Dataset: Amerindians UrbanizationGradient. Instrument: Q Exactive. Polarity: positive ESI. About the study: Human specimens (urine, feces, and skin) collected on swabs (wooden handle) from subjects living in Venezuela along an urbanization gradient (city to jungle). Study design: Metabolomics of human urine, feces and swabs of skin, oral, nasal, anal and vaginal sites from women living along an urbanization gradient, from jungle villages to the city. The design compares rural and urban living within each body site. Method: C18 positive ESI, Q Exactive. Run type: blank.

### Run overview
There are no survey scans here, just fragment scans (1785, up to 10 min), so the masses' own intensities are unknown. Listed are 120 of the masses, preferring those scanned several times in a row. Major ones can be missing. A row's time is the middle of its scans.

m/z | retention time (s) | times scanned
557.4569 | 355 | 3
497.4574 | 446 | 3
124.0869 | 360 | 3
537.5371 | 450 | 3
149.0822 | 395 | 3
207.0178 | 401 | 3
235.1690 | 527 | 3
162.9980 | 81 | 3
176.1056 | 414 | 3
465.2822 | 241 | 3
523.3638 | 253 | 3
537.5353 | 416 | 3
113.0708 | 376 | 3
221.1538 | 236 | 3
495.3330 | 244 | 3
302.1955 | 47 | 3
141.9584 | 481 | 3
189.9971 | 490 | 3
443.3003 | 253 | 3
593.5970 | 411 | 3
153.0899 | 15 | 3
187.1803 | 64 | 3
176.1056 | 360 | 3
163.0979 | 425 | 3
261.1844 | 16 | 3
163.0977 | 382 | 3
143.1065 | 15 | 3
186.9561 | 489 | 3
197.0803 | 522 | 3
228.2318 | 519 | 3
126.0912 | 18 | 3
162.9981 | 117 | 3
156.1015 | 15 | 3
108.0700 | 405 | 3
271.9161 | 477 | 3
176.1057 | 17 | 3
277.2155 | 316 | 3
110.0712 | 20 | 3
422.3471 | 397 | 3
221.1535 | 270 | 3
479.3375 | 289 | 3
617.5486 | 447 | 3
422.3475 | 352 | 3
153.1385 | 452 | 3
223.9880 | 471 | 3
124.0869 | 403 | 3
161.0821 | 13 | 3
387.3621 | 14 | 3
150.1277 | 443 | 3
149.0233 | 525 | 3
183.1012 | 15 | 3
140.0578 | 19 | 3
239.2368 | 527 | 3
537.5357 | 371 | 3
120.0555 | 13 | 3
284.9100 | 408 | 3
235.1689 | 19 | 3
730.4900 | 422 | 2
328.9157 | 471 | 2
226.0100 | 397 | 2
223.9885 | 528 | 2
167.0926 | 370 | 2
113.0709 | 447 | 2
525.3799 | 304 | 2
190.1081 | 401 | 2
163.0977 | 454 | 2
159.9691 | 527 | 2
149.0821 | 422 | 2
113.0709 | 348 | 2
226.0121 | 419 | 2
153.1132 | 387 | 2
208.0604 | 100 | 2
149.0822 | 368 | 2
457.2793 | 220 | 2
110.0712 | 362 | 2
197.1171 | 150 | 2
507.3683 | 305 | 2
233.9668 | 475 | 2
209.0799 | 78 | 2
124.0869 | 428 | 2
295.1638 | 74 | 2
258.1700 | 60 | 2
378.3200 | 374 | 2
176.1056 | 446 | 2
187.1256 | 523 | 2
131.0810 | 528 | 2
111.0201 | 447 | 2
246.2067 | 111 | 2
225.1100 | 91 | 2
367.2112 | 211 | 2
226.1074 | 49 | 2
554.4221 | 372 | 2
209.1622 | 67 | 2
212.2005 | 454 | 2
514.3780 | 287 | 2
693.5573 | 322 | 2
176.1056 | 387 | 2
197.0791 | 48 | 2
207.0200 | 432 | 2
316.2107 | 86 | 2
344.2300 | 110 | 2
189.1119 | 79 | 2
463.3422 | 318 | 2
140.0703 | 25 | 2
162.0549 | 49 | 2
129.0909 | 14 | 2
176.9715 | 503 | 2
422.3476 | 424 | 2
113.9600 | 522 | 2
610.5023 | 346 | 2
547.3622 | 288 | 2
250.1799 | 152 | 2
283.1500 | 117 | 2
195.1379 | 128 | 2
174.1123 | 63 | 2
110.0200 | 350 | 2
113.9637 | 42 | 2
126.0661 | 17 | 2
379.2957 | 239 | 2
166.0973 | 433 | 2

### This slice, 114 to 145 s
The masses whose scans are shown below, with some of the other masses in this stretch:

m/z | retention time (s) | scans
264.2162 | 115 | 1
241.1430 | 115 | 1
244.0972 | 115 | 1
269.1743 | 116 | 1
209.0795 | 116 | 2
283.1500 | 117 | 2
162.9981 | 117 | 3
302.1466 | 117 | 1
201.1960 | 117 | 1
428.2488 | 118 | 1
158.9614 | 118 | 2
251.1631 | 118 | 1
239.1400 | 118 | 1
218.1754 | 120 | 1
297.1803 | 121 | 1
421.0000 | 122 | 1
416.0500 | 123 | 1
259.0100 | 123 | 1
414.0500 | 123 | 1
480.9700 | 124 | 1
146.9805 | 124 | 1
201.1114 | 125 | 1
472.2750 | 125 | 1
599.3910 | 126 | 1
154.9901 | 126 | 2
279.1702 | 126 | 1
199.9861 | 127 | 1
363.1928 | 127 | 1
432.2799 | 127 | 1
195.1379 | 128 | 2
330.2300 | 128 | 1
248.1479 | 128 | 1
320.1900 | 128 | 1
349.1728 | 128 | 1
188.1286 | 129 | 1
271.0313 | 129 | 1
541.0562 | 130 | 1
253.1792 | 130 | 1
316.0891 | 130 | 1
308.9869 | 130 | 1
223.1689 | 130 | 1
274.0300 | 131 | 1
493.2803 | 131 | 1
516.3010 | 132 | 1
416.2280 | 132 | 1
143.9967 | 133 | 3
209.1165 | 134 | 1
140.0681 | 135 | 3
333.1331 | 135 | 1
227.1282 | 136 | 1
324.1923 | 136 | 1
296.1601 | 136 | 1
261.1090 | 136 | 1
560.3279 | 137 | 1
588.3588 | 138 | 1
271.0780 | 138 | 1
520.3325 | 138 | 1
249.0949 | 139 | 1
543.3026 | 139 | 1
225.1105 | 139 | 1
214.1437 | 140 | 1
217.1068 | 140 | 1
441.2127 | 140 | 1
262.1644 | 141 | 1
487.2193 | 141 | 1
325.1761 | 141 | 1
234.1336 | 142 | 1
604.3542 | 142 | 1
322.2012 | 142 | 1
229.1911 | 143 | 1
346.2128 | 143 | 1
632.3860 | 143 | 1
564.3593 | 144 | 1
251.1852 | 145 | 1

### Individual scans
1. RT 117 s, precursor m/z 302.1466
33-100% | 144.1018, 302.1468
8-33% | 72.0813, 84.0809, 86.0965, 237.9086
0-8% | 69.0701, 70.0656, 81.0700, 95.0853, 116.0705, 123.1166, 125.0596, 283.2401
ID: Small ions: 123.1166 C9H15+, 116.0705 C5H10NO2+, 95.0853 C7H11+, 86.0965 C5H12N+, 84.0809 C5H10N+, 81.0700 C6H9+, 72.0813 C4H10N+, 70.0656 C4H8N+, 69.0701 C5H9+. Commonly read as 86.0965 (leucine or isoleucine immonium), 84.0809 (lysine or pipecolate immonium), 70.0656 (proline immonium), though other structures fit.

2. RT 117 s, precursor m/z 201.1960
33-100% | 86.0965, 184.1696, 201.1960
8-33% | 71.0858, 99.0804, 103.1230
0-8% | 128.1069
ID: Level 2: C11H24N2O | [M+H]+ | CCCCCC(=O)NCCCCCN No standard was run, so an isomer is possible.
Fragment ions:
  71.0858 = C5H11+
  86.0965 = C5H12N+
  99.0804 = C6H11O+
  103.1230 = C5H15N2+
  128.1069 = C7H14NO+
  184.1696 = C11H22NO+
  201.1960 = precursor

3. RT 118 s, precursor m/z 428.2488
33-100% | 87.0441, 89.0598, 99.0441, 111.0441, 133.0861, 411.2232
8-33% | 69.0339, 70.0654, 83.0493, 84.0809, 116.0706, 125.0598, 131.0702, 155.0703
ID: The ion is C18H38NO10+. Confidence 0.94.
Fragment ions:
  69.0339 = C4H5O+
  83.0493 = C5H7O+
  87.0441 = C4H7O2+
  89.0598 = C4H9O2+
  99.0441 = C5H7O2+
  111.0441 = C6H7O2+
  125.0598 = C7H9O2+
  131.0702 = C6H11O3+
  133.0861 = C6H13O3+
  155.0703 = C8H11O3+
  411.2232 = C18H35O10+

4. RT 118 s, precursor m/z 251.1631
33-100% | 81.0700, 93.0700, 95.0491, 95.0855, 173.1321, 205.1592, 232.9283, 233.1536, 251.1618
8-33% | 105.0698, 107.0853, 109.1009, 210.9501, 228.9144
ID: Precursor loses H2O to 233.1536. Small ions: 173.1321 C13H17+, 109.1009 C8H13+, 107.0853 C8H11+, 105.0698 C8H9+, 95.0855 C7H11+, 93.0700 C7H9+, 81.0700 C6H9+.

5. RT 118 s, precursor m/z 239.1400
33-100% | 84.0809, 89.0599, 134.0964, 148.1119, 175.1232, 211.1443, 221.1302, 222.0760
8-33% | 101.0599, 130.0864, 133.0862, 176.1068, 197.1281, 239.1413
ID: Likely formula C12H18N2O3 ([M+H]+, ion C12H19N2O3+). Confidence 0.87.
Fragment ions:
  84.0809 = C5H10N+
  101.0599 = C5H9O2+
  130.0864 = C6H12NO2+
  134.0964 = C9H12N+
  148.1119 = C10H14N+
  175.1232 = C11H15N2+
  176.1068 = C11H14NO+
  197.1281 = C10H17N2O2+
  211.1443 = C11H19N2O2+
  239.1413 = precursor

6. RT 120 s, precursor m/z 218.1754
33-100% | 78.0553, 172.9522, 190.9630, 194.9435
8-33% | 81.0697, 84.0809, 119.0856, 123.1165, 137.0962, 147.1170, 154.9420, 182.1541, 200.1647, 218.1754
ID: Best ion formula, uncertain: C11H24NO3+.

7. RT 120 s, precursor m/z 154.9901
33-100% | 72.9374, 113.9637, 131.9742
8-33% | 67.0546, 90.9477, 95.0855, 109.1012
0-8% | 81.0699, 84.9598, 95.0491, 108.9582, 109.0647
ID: Reads as inorganic or metal-containing ion. Confidence 0.80.

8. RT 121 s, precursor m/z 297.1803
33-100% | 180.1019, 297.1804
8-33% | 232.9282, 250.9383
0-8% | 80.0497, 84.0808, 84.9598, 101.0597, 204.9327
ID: Best ion formula, uncertain: C15H25N2O4+. Another ion of the same compound would help confirm this. Confidence 0.53.
Fragment ions:
  80.0497 = C5H6N+
  84.0808 = C5H10N+
  101.0597 = C5H9O2+
  180.1019 = C10H14NO2+
  297.1804 = precursor

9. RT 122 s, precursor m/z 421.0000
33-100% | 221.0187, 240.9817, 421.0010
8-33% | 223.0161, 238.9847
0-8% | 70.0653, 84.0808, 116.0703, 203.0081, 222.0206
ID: Small ions: 116.0703 C5H10NO2+, 84.0808 C5H10N+, 70.0653 C4H8N+.

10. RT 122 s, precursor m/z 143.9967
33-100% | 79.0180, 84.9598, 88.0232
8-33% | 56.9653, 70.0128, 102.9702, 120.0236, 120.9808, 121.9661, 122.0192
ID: Reads as inorganic or metal-containing ion. A better scan would help confirm this. Confidence 0.78.

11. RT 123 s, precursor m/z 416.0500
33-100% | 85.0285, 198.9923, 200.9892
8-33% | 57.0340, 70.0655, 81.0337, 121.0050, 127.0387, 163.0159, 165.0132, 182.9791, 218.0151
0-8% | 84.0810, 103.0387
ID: Small ions: 103.0387 C4H7O3+, 85.0285 C4H5O2+, 84.0810 C5H10N+, 81.0337 C5H5O+, 70.0655 C4H8N+, 57.0340 C3H5O+.

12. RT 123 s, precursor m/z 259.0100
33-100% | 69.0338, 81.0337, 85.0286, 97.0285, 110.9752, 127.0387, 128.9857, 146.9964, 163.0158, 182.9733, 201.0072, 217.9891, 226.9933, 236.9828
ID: Small ions: 85.0286 C4H5O2+, 69.0338 C4H5O+.

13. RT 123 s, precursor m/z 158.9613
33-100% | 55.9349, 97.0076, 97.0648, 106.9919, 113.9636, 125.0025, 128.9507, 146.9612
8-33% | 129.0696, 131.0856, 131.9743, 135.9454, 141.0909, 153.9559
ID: Reads as salt cluster ion. Confidence 0.97.

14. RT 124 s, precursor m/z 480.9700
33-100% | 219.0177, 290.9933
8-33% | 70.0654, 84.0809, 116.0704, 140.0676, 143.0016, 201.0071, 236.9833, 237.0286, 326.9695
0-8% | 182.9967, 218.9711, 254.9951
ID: Small ions: 116.0704 C5H10NO2+, 84.0809 C5H10N+, 70.0654 C4H8N+.

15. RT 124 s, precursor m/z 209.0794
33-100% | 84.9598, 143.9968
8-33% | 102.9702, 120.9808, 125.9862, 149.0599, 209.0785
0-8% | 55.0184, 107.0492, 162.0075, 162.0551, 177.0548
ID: The ion is C11H13O4+. A better scan would help confirm this. Some main peaks are unassigned, so the spectrum may be mixed.

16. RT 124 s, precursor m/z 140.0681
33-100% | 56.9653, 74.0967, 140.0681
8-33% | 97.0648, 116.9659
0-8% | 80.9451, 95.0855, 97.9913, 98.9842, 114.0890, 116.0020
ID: Best ion formula, uncertain: C5H11NNaO2+. This spectrum alone may not be enough to confirm it. Some main peaks are unassigned, so the spectrum may be mixed.

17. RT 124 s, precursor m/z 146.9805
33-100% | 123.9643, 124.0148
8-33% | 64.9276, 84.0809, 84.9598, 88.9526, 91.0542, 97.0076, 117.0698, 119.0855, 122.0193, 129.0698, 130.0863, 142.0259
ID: No confident match or formula.

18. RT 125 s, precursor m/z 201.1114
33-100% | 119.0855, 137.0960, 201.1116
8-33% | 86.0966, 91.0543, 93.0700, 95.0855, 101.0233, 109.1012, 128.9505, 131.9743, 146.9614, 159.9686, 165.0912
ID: Precursor loses 2 H2O to 165.0912, CH2O2 + H2O to 137.0960. Small ions: 109.1012 C8H13+, 101.0233 C4H5O3+, 95.0855 C7H11+, 93.0700 C7H9+.

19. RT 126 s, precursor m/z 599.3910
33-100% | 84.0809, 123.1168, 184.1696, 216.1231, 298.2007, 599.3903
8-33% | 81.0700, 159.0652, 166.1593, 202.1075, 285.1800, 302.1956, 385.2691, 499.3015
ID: Best ion formula, uncertain: C31H55N2O9+. Confidence 0.67.
Fragment ions:
  81.0700 = C6H9+
  84.0809 = C5H10N+
  123.1168 = C9H15+
  159.0652 = C7H11O4+
  166.1593 = C11H20N+
  184.1696 = C11H22NO+
  202.1075 = C9H16NO4+
  216.1231 = C10H18NO4+
  285.1800 = C14H25N2O4+
  298.2007 = C16H28NO4+
  302.1956 = C15H28NO5+
  385.2691 = C20H37N2O5+
  499.3015 = C25H43N2O8+
  599.3903 = precursor

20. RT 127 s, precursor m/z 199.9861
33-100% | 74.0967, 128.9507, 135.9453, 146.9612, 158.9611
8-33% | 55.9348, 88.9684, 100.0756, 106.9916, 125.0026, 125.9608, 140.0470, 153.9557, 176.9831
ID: Reads as inorganic or metal-containing ion. Confidence 0.80.

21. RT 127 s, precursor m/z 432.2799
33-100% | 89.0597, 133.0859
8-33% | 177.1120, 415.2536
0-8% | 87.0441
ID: Likely Nonaethylene glycol, OCCOCCOCCOCCOCCOCCOCCOCCOCCO (C18H38O10, [M+NH4]+). Confidence 0.88. Likely class: Organooxygen compounds.
Ranked candidates for C18H38O10 [M+NH4]+:
  Nonaethylene glycol, OCCOCCOCCOCCOCCOCCOCCOCCOCCO: 88%
  other: 12%
Fragment ions:
  87.0441 = C4H7O2+
  89.0597 = C4H9O2+
  133.0859 = C6H13O3+
  177.1120 = C8H17O4+
  415.2536 = C18H39O10+

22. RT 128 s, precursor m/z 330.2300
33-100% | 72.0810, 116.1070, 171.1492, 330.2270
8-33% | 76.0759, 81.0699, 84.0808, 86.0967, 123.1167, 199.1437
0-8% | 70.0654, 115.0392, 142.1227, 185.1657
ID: Ranked ion formulas (unconfirmed): C16H33N3O2P+, score 0.22. Small ions: 123.1167 C9H15+, 115.0392 C5H7O3+, 86.0967 C5H12N+, 84.0808 C5H10N+, 81.0699 C6H9+, 76.0759 C3H10NO+, 72.0810 C4H10N+, 70.0654 C4H8N+.

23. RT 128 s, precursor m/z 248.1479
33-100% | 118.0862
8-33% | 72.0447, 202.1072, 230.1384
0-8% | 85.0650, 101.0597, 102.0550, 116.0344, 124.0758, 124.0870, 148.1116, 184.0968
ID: Likely CCOC(=O)CCNC(=O)C(O)C(C)(C)CO (C11H21NO5, [M+H]+). Confidence 0.74. Likely class: Carboxylic acids and derivatives.
Ranked candidates for C11H21NO5 [M+H]+:
  CCOC(=O)CCNC(=O)C(O)C(C)(C)CO: 74%
  other: 26%
Fragment ions:
  72.0447 = C3H6NO+
  85.0650 = C5H9O+
  101.0597 = C5H9O2+
  102.0550 = C4H8NO2+
  116.0344 = C4H6NO3+
  118.0862 = C5H12NO2+
  124.0758 = C7H10NO+
  148.1116 = C10H14N+
  184.0968 = C9H14NO3+
  202.1072 = C9H16NO4+
  230.1384 = C11H20NO4+

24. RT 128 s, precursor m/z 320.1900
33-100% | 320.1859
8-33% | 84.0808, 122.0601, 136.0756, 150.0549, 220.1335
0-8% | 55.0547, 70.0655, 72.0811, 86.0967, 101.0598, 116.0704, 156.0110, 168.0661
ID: Ranked ion formulas (unconfirmed): C15H30NO4S+, score 0.32. Small ions: 116.0704 C5H10NO2+, 86.0967 C5H12N+, 84.0808 C5H10N+, 72.0811 C4H10N+, 70.0655 C4H8N+, 55.0547 C4H7+. Commonly read as 86.0967 (leucine or isoleucine immonium), 84.0808 (lysine or pipecolate immonium), though other structures fit.

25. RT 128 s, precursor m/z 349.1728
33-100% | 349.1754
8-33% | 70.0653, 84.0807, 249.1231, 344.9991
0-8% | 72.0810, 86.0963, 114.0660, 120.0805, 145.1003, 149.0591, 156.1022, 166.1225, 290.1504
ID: Small ions: 156.1022 C8H14NO2+, 120.0805 C8H10N+, 114.0660 C4H8N3O+, 86.0963 C5H12N+, 84.0807 C5H10N+, 72.0810 C4H10N+, 70.0653 C4H8N+. Commonly read as 84.0807 (lysine or pipecolate immonium), 70.0653 (proline immonium), though other structures fit.

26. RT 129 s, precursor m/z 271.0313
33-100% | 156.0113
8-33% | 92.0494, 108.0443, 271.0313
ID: [M+H]+, C9H10N4O2S2, Cc1nnc(NS(=O)(=O)c2ccc(N)cc2)s1, sulfamethizole [level 2]. Belongs to Benzene and substituted derivatives.
Fragment ions:
  92.0494 = C6H6N+
  108.0443 = C6H6NO+
  156.0113 = C6H6NO2S+
  271.0313 = precursor

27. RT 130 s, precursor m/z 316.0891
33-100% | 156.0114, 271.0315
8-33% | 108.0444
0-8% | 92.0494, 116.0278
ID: Best ion formula, uncertain: C13H15N3NaO5+. Another ion of the same compound would help confirm this. Some main peaks are unassigned, so the spectrum may be mixed.

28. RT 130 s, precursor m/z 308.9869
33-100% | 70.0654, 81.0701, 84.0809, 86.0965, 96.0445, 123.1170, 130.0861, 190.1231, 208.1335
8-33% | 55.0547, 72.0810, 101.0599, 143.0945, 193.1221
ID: Elutes with scan 26, and the two masses fit one molecule, C9H10N4O2S2, as [M+H]+ there and [M+K]+ here. The ion is then C9H10KN4O2S2+.

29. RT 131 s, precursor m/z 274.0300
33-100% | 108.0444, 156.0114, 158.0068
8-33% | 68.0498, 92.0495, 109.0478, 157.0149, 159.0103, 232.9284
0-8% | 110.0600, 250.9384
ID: Small ions: 92.0495 C6H6N+, 68.0498 C4H6N+.

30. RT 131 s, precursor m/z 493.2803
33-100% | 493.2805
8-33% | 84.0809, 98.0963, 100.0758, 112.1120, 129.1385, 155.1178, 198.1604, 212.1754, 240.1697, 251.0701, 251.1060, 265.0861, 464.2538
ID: Tentatively O=C1C2c3cc(ccc3OC2c2ccc(O)cc2)C2CC(O)=NCCCN1CCCCNCCCN2 or a related isomer (C28H36N4O4, [M+H]+). Confidence 0.52. Likely class: 2-arylbenzofuran flavonoids.
Ranked candidates for C28H36N4O4 [M+H]+:
  O=C1C2c3cc(ccc3OC2c2ccc(O)cc2)C2CC(O)=NCCCN1CCCCNCCCN2: 42%
  O=C1CC2NCCCNCCCCN(CCCN1)C(=O)C1c3c(cccc32)OC1c1ccc(O)cc1: 13%
  O=C1CC2NCCCNCCCCN(CCCN1)C(=O)C=Cc1ccc(O)c(c1)Oc1ccc2cc1: 6%
  other: 39%
Fragment ions:
  84.0809 = C5H10N+
  98.0963 = C6H12N+
  100.0758 = C5H10NO+
  112.1120 = C7H14N+
  129.1385 = C7H17N2+
  155.1178 = C8H15N2O+
  198.1604 = C10H20N3O+
  212.1754 = C11H22N3O+
  240.1697 = C12H22N3O2+
  251.0701 = C16H11O3+
  251.1060 = C17H15O2+
  265.0861 = C17H13O3+
  464.2538 = C27H34N3O4+
  493.2805 = precursor

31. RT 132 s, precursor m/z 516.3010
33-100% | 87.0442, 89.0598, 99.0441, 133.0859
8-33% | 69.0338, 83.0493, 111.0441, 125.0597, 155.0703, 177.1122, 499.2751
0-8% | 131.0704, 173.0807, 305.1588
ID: Best ion formula, uncertain: C22H46NO12+. Confidence 0.69.
Ranked candidates for C22H42O12 [M+NH4]+:
  OCCOCCOCCOCCOC1COC2C(OCCOCCOCCOCCO)COC12: 28%
  O=C(CCCCC(=O)OCCOCCOCCOCCO)OCCOCCOCCOCCO: 6%
  OCCOCCOCCOCCOCCOC1COC2C(OCCOCCOCCO)COC12 (in silico): 3%
  other: 63%
Fragment ions:
  69.0338 = C4H5O+
  83.0493 = C5H7O+
  87.0442 = C4H7O2+
  89.0598 = C4H9O2+
  99.0441 = C5H7O2+
  111.0441 = C6H7O2+
  125.0597 = C7H9O2+
  131.0704 = C6H11O3+
  133.0859 = C6H13O3+
  155.0703 = C8H11O3+
  173.0807 = C8H13O4+
  177.1122 = C8H17O4+
  499.2751 = C22H43O12+

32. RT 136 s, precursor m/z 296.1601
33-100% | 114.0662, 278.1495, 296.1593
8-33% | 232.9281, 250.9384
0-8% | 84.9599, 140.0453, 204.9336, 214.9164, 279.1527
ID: Likely formula C14H21N3O4 ([M+H]+, ion C14H22N3O4+). Confidence 0.73.
Fragment ions:
  114.0662 = C4H8N3O+
  140.0453 = C5H6N3O2+
  278.1495 = C14H20N3O3+
  296.1593 = precursor

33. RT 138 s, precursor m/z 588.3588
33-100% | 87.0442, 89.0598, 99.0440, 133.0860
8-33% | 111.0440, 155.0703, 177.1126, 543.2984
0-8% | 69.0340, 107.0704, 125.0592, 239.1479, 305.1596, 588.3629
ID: Likely formula C26H50O13 ([M+NH4]+, ion C26H54NO13+). Confidence 0.85.
Fragment ions:
  69.0340 = C4H5O+
  87.0442 = C4H7O2+
  89.0598 = C4H9O2+
  99.0440 = C5H7O2+
  107.0704 = C4H11O3+
  111.0440 = C6H7O2+
  125.0592 = C7H9O2+
  133.0860 = C6H13O3+
  155.0703 = C8H11O3+
  177.1126 = C8H17O4+
  239.1479 = C10H23O6+
  305.1596 = C14H25O7+
  543.2984 = C24H47O13+
  588.3629 = precursor

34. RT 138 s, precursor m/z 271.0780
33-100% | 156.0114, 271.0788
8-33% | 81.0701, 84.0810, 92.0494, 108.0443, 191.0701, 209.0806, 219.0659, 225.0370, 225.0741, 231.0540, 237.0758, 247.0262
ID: The ion is C10H16NaO7+. A better scan would help confirm this.

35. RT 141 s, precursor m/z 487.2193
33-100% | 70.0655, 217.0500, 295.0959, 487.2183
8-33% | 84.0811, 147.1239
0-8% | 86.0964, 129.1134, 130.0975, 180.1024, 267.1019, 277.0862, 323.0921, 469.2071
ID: Likely formula C24H30N4O7 ([M+H]+, ion C24H31N4O7+). Confidence 0.76.
Fragment ions:
  70.0655 = C4H8N+
  84.0811 = C5H10N+
  86.0964 = C5H12N+
  129.1134 = C5H13N4+
  130.0975 = C5H12N3O+
  147.1239 = C5H15N4O+
  180.1024 = C10H14NO2+
  267.1019 = C17H15O3+
  277.0862 = C18H13O3+
  295.0959 = C18H15O4+
  323.0921 = C19H15O5+
  469.2071 = C24H29N4O6+
  487.2183 = precursor

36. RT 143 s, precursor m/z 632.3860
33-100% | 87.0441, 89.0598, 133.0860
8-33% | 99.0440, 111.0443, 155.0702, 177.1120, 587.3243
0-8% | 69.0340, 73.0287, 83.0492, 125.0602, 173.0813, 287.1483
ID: Best ion formula, uncertain: C28H58NO14+. Confidence 0.59.
Fragment ions:
  69.0340 = C4H5O+
  73.0287 = C3H5O2+
  83.0492 = C5H7O+
  87.0441 = C4H7O2+
  89.0598 = C4H9O2+
  99.0440 = C5H7O2+
  111.0443 = C6H7O2+
  125.0602 = C7H9O2+
  133.0860 = C6H13O3+
  155.0702 = C8H11O3+
  173.0813 = C8H13O4+
  177.1120 = C8H17O4+
  287.1483 = C14H23O6+
  587.3243 = C26H51O14+

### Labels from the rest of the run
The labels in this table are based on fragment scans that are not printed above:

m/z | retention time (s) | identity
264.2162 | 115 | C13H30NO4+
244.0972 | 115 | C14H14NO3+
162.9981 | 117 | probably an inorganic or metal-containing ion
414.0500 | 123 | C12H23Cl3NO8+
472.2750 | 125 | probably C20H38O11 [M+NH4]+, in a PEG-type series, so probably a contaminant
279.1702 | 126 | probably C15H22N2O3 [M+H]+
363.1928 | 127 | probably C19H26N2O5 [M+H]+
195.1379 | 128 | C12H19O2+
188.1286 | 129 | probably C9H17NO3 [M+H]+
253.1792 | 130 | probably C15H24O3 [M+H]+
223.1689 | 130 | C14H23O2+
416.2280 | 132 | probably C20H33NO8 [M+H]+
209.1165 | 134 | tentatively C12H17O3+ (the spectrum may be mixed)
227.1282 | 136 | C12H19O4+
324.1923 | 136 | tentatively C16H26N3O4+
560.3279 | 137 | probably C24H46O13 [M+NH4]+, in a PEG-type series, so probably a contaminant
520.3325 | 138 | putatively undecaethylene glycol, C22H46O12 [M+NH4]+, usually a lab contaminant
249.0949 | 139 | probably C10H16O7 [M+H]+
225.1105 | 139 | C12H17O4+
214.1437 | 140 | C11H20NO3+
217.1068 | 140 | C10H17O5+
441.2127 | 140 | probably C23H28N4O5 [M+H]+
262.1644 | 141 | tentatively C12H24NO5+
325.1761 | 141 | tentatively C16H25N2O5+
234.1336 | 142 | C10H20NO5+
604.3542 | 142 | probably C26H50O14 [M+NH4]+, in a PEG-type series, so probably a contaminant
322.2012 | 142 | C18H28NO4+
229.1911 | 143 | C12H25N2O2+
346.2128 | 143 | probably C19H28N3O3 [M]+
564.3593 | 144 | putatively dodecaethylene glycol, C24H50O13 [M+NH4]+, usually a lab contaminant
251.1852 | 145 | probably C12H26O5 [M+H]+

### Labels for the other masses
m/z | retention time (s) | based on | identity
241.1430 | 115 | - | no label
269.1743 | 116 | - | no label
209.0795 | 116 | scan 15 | probably C11H13O4+ (the spectrum may be mixed)
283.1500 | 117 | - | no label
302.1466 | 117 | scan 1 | no label
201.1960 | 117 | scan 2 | putatively CCCCCC(=O)NCCCCCN, C11H24N2O [M+H]+
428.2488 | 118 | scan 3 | C18H38NO10+, in a PEG-type series, so probably a contaminant
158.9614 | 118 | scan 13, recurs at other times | probably a salt cluster ion (perhaps background, or a peak's tail)
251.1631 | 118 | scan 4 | no label
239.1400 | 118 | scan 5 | probably C12H18N2O3 [M+H]+
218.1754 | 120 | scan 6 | tentatively C11H24NO3+
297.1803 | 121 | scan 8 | tentatively C15H25N2O4+
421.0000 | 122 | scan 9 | no label
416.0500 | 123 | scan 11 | no label
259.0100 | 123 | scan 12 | no label
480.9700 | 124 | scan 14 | no label
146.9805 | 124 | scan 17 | no label
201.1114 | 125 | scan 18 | no label
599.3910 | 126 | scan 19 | tentatively C31H55N2O9+
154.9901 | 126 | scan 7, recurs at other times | probably an inorganic or metal-containing ion (perhaps background, or a peak's tail)
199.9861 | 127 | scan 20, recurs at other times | probably an inorganic or metal-containing ion (perhaps background, or a peak's tail)
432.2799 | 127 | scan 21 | likely Nonaethylene glycol, C18H38O10 [M+NH4]+, usually a lab contaminant
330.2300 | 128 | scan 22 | no label
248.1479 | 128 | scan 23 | likely CCOC(=O)CCNC(=O)C(O)C(C)(C)CO, C11H21NO5 [M+H]+
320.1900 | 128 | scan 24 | no label
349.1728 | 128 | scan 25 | no label
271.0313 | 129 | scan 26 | putatively sulfamethizole, C9H10N4O2S2 [M+H]+, often an added standard
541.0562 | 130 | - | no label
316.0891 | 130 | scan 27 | tentatively C13H15N3NaO5+ (the spectrum may be mixed)
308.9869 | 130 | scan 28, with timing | probably [M+K]+ of the molecule that gives 271.0313 (putatively sulfamethizole), often an added standard
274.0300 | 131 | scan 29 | no label
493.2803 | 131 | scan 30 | tentatively O=C1C2c3cc(ccc3OC2c2ccc(O)cc2)C2CC(O)=NCCCN1CCCCNCCCN2 or an isomer, C28H36N4O4 [M+H]+
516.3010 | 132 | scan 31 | tentatively C22H46NO12+, in a PEG-type series, so probably a contaminant
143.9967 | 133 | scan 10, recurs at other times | probably an inorganic or metal-containing ion (perhaps background, or a peak's tail)
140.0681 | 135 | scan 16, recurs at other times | tentatively C5H11NNaO2+ (the spectrum may be mixed) (perhaps background, or a peak's tail)
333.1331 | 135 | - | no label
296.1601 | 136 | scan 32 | probably C14H21N3O4 [M+H]+
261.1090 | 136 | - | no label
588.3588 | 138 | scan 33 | probably C26H50O13 [M+NH4]+
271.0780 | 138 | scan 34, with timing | probably [M+Na]+ of the molecule that gives 249.0949 (C10H16O7)
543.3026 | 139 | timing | probably [M+H]+ of the molecule that gives 560.3279 (C24H46O13), in a PEG-type series, so probably a contaminant
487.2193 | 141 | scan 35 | probably C24H30N4O7 [M+H]+
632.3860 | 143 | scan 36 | tentatively C28H58NO14+

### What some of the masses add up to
- At 129 s, 2 masses probably come from one molecule, putatively sulfamethizole (C9H10N4O2S2), often an added standard: 271.0313 [M+H]+ and 308.9869 [M+K]+.
- At 137 s, 2 masses probably come from one molecule, C24H46O13, in a PEG-type series, so probably a contaminant: 560.3279 [M+NH4]+ and 543.3026 [M+H]+.
- At 139 s, 2 masses probably come from one molecule, C10H16O7: 249.0949 [M+H]+ and 271.0780 [M+Na]+.